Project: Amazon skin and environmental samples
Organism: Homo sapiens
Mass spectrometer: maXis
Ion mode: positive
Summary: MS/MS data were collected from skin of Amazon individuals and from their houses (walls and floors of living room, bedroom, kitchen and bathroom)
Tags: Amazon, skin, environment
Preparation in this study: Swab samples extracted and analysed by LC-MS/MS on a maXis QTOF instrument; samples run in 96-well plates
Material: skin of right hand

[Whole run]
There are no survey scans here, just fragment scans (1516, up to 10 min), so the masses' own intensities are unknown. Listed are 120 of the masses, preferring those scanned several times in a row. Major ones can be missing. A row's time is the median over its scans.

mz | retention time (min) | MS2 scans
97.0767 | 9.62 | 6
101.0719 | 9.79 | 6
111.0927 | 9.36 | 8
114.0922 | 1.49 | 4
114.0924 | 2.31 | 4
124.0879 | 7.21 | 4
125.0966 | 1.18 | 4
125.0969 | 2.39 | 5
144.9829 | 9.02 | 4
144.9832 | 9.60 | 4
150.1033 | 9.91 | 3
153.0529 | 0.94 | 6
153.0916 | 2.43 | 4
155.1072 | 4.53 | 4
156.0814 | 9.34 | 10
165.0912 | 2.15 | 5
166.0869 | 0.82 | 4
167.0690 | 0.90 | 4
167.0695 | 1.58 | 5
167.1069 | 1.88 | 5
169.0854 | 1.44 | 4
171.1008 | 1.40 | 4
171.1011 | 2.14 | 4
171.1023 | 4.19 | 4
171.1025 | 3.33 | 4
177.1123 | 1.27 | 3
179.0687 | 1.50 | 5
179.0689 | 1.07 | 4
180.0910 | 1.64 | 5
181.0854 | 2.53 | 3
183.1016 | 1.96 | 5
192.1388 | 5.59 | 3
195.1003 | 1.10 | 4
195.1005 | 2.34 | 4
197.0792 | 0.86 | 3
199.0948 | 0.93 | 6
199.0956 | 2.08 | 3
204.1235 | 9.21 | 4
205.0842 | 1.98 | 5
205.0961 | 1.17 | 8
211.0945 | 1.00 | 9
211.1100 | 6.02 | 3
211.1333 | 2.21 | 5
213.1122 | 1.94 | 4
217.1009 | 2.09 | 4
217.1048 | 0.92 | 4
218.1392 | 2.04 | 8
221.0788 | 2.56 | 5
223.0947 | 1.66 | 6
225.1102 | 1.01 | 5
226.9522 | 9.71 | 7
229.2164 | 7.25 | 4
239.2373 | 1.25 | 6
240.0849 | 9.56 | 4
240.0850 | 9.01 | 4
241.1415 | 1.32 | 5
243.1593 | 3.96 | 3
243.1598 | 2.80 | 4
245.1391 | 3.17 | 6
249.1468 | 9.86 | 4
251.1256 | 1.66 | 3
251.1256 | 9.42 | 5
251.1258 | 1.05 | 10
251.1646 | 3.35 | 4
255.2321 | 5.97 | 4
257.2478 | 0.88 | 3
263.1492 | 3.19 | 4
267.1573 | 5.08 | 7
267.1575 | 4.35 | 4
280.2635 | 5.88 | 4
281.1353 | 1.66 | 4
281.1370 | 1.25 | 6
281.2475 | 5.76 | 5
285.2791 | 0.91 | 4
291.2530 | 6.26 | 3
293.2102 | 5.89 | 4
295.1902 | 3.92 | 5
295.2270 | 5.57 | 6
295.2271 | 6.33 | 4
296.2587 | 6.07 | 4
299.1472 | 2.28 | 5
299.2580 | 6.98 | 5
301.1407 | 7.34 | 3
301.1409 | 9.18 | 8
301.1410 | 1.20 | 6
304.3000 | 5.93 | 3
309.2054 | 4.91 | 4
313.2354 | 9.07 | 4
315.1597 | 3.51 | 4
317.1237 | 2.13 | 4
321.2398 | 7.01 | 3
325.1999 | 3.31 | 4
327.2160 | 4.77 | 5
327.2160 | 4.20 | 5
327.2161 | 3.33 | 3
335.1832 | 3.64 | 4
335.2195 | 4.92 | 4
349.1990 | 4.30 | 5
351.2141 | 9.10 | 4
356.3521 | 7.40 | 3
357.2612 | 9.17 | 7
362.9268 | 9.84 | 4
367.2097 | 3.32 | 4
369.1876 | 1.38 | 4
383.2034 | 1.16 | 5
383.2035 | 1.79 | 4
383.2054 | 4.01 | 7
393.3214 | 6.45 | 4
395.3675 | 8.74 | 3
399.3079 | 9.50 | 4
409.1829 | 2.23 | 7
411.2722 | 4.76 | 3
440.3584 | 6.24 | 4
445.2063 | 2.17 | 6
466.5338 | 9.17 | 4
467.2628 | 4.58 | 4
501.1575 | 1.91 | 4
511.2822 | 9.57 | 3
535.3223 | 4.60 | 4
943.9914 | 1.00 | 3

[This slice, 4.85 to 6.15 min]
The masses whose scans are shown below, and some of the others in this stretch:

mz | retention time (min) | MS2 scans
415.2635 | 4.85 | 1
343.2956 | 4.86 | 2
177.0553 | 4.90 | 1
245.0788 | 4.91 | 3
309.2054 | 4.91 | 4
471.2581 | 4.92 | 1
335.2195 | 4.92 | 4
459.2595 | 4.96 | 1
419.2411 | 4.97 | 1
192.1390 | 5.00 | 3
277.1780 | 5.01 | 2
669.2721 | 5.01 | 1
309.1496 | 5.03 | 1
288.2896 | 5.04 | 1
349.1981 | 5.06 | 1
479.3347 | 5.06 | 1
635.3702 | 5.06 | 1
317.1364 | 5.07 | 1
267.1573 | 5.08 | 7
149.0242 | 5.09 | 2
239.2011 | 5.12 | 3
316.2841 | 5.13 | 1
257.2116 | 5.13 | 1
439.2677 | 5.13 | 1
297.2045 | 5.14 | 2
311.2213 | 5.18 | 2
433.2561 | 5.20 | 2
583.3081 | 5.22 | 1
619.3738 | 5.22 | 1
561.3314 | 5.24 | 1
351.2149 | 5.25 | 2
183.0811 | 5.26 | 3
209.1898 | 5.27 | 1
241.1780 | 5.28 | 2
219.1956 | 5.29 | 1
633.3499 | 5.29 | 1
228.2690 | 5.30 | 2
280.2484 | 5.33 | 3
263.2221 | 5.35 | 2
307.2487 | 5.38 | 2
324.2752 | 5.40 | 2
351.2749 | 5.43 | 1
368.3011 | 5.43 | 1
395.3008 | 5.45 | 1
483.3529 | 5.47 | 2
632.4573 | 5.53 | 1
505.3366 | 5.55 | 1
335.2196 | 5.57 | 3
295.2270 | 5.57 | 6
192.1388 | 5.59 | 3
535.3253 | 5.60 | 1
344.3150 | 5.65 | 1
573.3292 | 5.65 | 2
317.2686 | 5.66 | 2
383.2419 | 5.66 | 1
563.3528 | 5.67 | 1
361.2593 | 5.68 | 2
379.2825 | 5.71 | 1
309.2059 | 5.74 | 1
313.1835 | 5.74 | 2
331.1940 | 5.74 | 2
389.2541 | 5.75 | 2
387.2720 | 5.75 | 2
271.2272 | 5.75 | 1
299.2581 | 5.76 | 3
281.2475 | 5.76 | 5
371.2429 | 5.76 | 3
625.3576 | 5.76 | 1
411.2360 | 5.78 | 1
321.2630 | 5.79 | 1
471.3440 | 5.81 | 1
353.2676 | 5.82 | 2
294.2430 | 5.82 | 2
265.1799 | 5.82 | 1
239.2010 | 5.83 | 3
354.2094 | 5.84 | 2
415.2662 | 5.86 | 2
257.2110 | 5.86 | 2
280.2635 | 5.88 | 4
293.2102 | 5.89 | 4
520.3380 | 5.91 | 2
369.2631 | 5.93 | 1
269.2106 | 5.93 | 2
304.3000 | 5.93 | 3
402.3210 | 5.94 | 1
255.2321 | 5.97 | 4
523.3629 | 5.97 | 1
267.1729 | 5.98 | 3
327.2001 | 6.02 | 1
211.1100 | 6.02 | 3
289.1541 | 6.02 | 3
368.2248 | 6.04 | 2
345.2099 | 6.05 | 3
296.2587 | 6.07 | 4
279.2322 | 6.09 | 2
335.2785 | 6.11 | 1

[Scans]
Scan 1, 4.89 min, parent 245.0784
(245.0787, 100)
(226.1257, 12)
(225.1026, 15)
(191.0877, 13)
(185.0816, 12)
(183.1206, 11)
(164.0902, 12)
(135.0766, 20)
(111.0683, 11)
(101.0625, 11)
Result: Best ion formula, uncertain: C12H14NaO4+.

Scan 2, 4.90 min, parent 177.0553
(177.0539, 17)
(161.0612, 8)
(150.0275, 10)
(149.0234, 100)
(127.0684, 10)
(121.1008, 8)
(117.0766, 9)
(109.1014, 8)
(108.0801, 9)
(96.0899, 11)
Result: [M+H-H2O]+ of C10H10O4; best candidate, uncertain: Monoethyl phthalate, CCOC(=O)c1ccccc1C(=O)O. This scan alone may not settle the call.
Structure candidates for C10H10O4 [M+H-H2O]+, most likely first:
- Monoethyl phthalate, CCOC(=O)c1ccccc1C(=O)O 56%
- not listed 44%
Peaks:
- 177.0539 C10H9O3+ precursor
- 149.0234 C8H5O3+ (C2H4 lost)

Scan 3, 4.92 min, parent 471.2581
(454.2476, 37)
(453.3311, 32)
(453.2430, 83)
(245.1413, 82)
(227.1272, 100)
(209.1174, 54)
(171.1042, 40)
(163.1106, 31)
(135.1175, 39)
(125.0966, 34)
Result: By mass alone: 135.1175 C10H15+, 125.0966 C8H13O+.

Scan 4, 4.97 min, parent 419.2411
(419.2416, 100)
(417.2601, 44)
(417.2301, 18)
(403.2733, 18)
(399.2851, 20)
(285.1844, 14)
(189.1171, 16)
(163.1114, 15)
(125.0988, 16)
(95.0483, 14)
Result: No annotation.

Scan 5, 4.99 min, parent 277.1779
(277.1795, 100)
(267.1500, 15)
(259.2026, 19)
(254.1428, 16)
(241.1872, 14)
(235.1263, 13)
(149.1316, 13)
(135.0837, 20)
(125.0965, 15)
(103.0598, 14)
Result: Best ion formula, uncertain: C15H26NaO3+. This scan alone may not settle the call. Some main peaks are unassigned, so the spectrum may be mixed.

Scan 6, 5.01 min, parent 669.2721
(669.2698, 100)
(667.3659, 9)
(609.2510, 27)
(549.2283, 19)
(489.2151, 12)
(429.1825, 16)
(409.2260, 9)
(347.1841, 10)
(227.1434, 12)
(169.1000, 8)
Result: Neutral losses: C2H4O2 to 609.2510.

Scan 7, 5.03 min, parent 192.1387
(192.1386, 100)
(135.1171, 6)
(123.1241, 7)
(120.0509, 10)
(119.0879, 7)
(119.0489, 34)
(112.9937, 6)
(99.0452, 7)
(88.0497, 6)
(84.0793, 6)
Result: DEET, CCN(CC)C(=O)c1cccc(C)c1 or a close isomer (C12H17NO, [M+H]+).

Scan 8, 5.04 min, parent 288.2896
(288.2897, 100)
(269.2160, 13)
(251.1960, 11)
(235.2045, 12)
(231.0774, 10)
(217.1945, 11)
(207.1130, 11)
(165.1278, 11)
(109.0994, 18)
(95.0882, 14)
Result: Best ion formula, uncertain: C17H38NO2+.

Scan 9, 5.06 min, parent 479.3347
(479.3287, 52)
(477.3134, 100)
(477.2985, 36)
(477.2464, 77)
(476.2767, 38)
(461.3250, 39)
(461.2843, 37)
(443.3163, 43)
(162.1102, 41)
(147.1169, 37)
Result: Neutral losses: H2O to 461.3250. By mass alone: 147.1169 C11H15+.

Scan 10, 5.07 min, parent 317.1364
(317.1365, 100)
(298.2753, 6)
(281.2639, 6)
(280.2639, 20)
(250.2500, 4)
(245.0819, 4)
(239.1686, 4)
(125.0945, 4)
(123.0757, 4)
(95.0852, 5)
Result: By mass alone: 95.0852 C7H11+.

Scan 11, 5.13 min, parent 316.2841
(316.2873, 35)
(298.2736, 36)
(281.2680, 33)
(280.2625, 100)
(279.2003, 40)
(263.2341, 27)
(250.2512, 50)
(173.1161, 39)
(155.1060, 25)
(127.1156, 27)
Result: Best ion formula, uncertain: C18H38NO3+. Some main peaks are unassigned, so the spectrum may be mixed.

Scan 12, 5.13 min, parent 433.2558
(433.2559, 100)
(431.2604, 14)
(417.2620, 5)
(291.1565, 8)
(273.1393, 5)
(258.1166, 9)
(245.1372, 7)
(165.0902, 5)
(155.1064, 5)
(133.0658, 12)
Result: Not annotated.

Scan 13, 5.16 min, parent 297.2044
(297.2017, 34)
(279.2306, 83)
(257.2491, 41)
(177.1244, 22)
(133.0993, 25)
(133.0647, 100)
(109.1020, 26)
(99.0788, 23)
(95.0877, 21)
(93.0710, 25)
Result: Composition C15H30NaO4+; not identified further. Another ion of the same compound would help confirm this.

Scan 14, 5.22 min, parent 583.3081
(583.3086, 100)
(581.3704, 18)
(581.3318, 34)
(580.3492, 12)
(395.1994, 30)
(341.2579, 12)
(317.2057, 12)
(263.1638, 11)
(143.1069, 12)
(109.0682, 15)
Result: Best ion formula, uncertain: C28H48NaO11+. Another ion of the same compound would help confirm this.

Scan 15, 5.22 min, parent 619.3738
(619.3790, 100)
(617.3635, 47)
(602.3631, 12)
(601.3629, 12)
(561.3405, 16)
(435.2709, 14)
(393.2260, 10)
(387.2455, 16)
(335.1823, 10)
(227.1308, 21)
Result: Neutral losses: H2O to 601.3629.

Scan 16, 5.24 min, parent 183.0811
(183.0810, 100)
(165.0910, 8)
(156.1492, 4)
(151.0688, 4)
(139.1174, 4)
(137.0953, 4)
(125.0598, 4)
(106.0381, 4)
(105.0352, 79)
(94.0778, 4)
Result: Best ion formula, uncertain: C13H11O+.

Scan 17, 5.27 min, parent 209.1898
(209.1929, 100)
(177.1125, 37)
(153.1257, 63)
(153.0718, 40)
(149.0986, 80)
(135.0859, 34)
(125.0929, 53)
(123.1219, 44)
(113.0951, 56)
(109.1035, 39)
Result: Not annotated.

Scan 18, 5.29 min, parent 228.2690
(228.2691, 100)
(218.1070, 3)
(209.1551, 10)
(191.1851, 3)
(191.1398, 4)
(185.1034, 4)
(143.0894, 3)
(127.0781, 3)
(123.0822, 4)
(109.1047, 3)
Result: Best ion formula, uncertain: C15H34N+.

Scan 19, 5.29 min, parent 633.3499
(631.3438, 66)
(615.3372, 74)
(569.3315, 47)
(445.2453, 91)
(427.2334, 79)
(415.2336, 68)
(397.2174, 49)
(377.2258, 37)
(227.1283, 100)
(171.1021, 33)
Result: Neutral losses: H2O to 615.3372, CH2O2 + H2O to 569.3315. By mass alone: 171.1021 C9H15O3+. Tentative formulas, best first: C32H49N4O9+, score 0.16.

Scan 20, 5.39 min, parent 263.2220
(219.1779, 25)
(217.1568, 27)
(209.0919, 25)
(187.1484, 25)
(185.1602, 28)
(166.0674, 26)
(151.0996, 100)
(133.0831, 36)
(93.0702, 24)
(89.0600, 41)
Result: Composition C14H31O4+; not identified further. This scan alone may not settle the call. Some main peaks are unassigned, so the spectrum may be mixed.

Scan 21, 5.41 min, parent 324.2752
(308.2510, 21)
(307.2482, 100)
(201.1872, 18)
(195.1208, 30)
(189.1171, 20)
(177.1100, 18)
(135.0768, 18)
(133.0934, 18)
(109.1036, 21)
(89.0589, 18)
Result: Best ion formula, uncertain: C16H38NO5+.

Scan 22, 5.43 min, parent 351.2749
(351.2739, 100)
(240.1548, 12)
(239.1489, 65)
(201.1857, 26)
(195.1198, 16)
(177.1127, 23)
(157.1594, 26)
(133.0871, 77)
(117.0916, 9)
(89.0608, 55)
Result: Best ion formula, uncertain: C18H39O6+. This scan alone may not settle the call.

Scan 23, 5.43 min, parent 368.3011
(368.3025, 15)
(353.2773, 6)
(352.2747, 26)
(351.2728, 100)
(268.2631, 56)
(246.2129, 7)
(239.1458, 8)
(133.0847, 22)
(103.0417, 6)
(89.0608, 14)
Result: Composition C18H42NO6+; not identified further. This scan alone may not settle the call.
Peaks:
- 368.3025 C18H42NO6+ precursor
- 351.2728 C18H39O6+ (NH3 lost)
- 268.2631 C17H34NO+

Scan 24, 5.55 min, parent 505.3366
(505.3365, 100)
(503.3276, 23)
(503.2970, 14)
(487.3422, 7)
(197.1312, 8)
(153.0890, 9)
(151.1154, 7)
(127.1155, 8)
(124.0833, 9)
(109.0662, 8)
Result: Best ion formula, uncertain: C24H50NaO9+. Another ion of the same compound would help confirm this.

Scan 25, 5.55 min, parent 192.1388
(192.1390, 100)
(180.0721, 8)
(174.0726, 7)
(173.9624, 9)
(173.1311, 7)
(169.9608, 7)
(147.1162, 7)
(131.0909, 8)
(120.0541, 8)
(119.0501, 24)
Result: Composition C12H18NO+; not identified further.

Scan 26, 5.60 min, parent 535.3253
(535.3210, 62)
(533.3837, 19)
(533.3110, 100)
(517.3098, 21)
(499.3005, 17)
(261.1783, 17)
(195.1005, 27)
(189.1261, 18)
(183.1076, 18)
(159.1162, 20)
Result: Best ion formula, uncertain: C28H48NaO8+.

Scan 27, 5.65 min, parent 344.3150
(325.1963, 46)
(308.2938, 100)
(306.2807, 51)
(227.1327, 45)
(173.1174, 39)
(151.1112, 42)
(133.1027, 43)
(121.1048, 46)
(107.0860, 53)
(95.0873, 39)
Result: Best ion formula, uncertain: C20H42NO3+.

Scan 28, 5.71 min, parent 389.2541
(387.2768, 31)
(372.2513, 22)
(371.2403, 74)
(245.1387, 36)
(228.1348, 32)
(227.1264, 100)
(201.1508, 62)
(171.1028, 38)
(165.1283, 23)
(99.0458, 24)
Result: Best ion formula, uncertain: C20H37O7+. This scan alone may not settle the call.

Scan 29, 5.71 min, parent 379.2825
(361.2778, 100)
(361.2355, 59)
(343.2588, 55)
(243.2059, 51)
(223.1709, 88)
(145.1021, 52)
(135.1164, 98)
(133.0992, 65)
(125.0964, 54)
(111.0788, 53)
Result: Composition C23H39O4+; not identified further. This scan alone may not settle the call. Some main peaks are unassigned, so the spectrum may be mixed.

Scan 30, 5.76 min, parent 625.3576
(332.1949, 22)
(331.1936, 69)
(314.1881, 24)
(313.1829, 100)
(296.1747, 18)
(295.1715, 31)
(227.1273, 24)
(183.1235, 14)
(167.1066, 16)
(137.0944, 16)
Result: Best ion formula, uncertain: C33H53O11+. This scan alone may not settle the call.

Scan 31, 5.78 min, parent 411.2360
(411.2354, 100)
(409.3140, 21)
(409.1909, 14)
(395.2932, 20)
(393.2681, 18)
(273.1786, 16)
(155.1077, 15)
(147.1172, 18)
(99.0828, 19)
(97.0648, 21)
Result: Best ion formula, uncertain: C20H36NaO7+. Another ion of the same compound would help confirm this.

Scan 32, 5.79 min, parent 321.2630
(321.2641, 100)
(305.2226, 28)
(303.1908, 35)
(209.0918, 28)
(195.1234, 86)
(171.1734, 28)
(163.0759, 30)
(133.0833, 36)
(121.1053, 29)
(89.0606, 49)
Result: Best ion formula, uncertain: C17H37O5+. This scan alone may not settle the call. Some main peaks are unassigned, so the spectrum may be mixed.

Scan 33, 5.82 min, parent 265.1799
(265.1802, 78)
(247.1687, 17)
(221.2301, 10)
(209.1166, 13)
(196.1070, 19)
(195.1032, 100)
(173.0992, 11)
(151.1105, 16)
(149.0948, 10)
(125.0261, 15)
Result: Composition C16H25O3+; not identified further.

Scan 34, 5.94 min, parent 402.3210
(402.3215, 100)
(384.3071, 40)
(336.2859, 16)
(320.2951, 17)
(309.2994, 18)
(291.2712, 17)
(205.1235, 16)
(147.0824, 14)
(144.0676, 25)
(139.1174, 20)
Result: Best ion formula, uncertain: C22H44NO5+. This scan alone may not settle the call.

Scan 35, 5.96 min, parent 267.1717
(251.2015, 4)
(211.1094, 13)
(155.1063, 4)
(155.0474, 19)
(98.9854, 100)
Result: Composition C12H28O4P+; not identified further. This scan alone may not settle the call.

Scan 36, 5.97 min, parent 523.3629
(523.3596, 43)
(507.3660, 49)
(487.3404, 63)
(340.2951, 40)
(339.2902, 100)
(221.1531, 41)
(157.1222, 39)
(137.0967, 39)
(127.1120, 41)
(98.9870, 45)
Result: Best ion formula, uncertain: C30H51O7+.

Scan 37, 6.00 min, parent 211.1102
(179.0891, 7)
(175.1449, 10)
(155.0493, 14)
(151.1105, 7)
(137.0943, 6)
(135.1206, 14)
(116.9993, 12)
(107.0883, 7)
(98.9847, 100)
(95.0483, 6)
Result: Likely formula C8H19O4P ([M+H]+, ion C8H20O4P+). This scan alone may not settle the call.
Peaks:
- 98.9847 H4O4P+
- 95.0483 C6H7O+

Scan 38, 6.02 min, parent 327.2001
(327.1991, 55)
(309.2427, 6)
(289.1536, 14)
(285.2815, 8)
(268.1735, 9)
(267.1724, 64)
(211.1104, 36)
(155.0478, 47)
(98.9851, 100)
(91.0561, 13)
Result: Best ion formula, uncertain: C18H31O3S+. This scan alone may not settle the call. Some main peaks are unassigned, so the spectrum may be mixed.

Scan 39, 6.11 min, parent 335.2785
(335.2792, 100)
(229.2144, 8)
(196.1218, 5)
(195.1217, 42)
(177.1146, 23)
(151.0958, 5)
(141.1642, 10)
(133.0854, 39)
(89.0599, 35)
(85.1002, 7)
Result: Best ion formula, uncertain: C18H39O5+. This scan alone may not settle the call.
Structure candidates for C18H38O5 [M+H]+, most likely first:
- 2-[2-[2-(2-decoxyethoxy)ethoxy]ethoxy]ethanol, CCCCCCCCCCOCCOCCOCCOCCO 21%
- 2-[2-[2-[2-(2-methylnonoxy)ethoxy]ethoxy]ethoxy]ethanol, CCCCCCCC(C)COCCOCCOCCOCCO 3%
- 2-[2-[2-[2-(3-methylnonoxy)ethoxy]ethoxy]ethoxy]ethanol, CCCCCCC(C)CCOCCOCCOCCOCCO 3%
- not listed 73%
Peaks:
- 335.2792 C18H39O5+ precursor
- 195.1217 C8H19O5+
- 151.0958 C6H15O4+
- 141.1642 C10H21+
- 85.1002 C6H13+

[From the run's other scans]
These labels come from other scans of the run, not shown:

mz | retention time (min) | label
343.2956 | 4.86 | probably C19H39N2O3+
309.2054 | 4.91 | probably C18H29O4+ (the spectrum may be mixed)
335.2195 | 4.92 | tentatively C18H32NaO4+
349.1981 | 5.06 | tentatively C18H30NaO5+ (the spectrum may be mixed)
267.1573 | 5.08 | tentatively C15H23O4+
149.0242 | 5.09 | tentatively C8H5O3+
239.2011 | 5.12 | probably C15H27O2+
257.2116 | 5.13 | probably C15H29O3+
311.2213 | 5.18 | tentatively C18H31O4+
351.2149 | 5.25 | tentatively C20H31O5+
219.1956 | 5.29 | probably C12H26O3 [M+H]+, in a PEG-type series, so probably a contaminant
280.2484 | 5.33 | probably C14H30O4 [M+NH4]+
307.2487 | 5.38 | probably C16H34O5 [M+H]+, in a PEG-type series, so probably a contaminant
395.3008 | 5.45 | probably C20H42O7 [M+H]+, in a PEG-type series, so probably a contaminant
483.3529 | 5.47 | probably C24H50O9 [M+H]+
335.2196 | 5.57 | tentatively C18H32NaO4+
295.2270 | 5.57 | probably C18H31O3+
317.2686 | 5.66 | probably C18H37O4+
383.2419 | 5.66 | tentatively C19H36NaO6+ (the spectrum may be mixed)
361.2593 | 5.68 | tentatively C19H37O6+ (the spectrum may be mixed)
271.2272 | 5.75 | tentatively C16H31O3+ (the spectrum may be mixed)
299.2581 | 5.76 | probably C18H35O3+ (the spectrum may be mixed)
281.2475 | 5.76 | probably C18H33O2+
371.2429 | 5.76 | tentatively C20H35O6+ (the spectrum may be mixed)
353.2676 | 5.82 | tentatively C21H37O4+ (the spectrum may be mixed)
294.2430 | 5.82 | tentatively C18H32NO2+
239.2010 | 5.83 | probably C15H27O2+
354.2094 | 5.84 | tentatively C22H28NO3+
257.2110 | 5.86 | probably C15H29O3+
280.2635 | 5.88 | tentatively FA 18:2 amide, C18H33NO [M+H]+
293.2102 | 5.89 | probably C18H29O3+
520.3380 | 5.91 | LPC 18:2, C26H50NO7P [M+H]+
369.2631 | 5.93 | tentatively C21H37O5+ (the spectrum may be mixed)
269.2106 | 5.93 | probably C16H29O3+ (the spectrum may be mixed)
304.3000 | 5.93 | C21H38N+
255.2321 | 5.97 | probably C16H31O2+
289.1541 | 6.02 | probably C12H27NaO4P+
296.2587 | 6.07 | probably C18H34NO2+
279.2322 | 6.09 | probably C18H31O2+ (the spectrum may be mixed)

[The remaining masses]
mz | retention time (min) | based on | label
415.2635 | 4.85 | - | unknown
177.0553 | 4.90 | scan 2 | tentatively Monoethyl phthalate, C10H10O4 [M+H-H2O]+, usually a lab contaminant
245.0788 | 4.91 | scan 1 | tentatively C12H14NaO4+
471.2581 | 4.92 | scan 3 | unknown
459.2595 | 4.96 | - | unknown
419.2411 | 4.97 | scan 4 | unknown
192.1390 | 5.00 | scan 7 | likely DEET or an isomer, C12H17NO [M+H]+
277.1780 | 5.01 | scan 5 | tentatively C15H26NaO3+ (the spectrum may be mixed)
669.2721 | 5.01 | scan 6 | unknown
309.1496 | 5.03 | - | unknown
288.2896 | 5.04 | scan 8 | tentatively C17H38NO2+
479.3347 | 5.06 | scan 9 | unknown
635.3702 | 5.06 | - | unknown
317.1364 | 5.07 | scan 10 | unknown
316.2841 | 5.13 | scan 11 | tentatively C18H38NO3+ (the spectrum may be mixed)
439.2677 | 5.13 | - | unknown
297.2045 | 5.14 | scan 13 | probably C15H30NaO4+
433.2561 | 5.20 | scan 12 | unknown
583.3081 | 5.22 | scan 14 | tentatively C28H48NaO11+
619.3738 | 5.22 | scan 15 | unknown
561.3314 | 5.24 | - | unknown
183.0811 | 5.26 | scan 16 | tentatively C13H11O+
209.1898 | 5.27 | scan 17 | unknown
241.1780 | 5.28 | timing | probably [M+Na]+ of the molecule that gives 219.1956 (C12H26O3), in a PEG-type series, so probably a contaminant
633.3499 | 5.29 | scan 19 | unknown
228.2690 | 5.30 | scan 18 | tentatively C15H34N+
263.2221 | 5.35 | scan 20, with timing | probably [M+H]+ of the molecule that gives 280.2484 (C14H30O4)
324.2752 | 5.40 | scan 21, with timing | probably [M+NH4]+ of the molecule that gives 307.2487 (C16H34O5), in a PEG-type series, so probably a contaminant
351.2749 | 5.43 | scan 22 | tentatively C18H39O6+, in a PEG-type series, so probably a contaminant
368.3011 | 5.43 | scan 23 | probably C18H42NO6+
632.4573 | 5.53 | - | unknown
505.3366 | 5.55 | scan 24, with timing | probably [M+Na]+ of the molecule that gives 483.3529 (C24H50O9)
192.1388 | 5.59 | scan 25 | probably C12H18NO+
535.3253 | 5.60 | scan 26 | tentatively C28H48NaO8+
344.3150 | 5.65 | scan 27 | tentatively C20H42NO3+
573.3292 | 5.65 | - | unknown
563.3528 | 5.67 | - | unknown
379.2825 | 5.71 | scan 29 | probably C23H39O4+ (the spectrum may be mixed)
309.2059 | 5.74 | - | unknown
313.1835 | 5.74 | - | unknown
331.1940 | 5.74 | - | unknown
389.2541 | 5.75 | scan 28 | tentatively C20H37O7+
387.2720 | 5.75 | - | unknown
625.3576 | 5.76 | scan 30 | tentatively C33H53O11+
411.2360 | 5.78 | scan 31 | tentatively C20H36NaO7+
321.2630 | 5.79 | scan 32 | tentatively C17H37O5+ (the spectrum may be mixed)
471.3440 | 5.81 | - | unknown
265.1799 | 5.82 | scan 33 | probably C16H25O3+
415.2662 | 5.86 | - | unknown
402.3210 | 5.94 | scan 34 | tentatively C22H44NO5+
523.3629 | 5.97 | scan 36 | tentatively C30H51O7+
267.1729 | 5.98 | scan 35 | probably C12H28O4P+
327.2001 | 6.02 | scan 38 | tentatively C18H31O3S+ (the spectrum may be mixed)
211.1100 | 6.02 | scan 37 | probably C8H19O4P [M+H]+
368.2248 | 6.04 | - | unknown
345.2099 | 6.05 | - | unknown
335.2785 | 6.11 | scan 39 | tentatively C18H39O5+

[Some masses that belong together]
- At 5.29 min, 2 masses probably come from one molecule, C12H26O3, in a PEG-type series, so probably a contaminant: 219.1956 [M+H]+ and 241.1780 [M+Na]+.
- At 5.33 min, 2 masses probably come from one molecule, C14H30O4: 280.2484 [M+NH4]+ and 263.2221 [M+H]+.
- At 5.38 min, 2 masses probably come from one molecule, C16H34O5, in a PEG-type series, so probably a contaminant: 307.2487 [M+H]+ and 324.2752 [M+NH4]+.
- At 5.47 min, 2 masses probably come from one molecule, C24H50O9: 483.3529 [M+H]+ and 505.3366 [M+Na]+.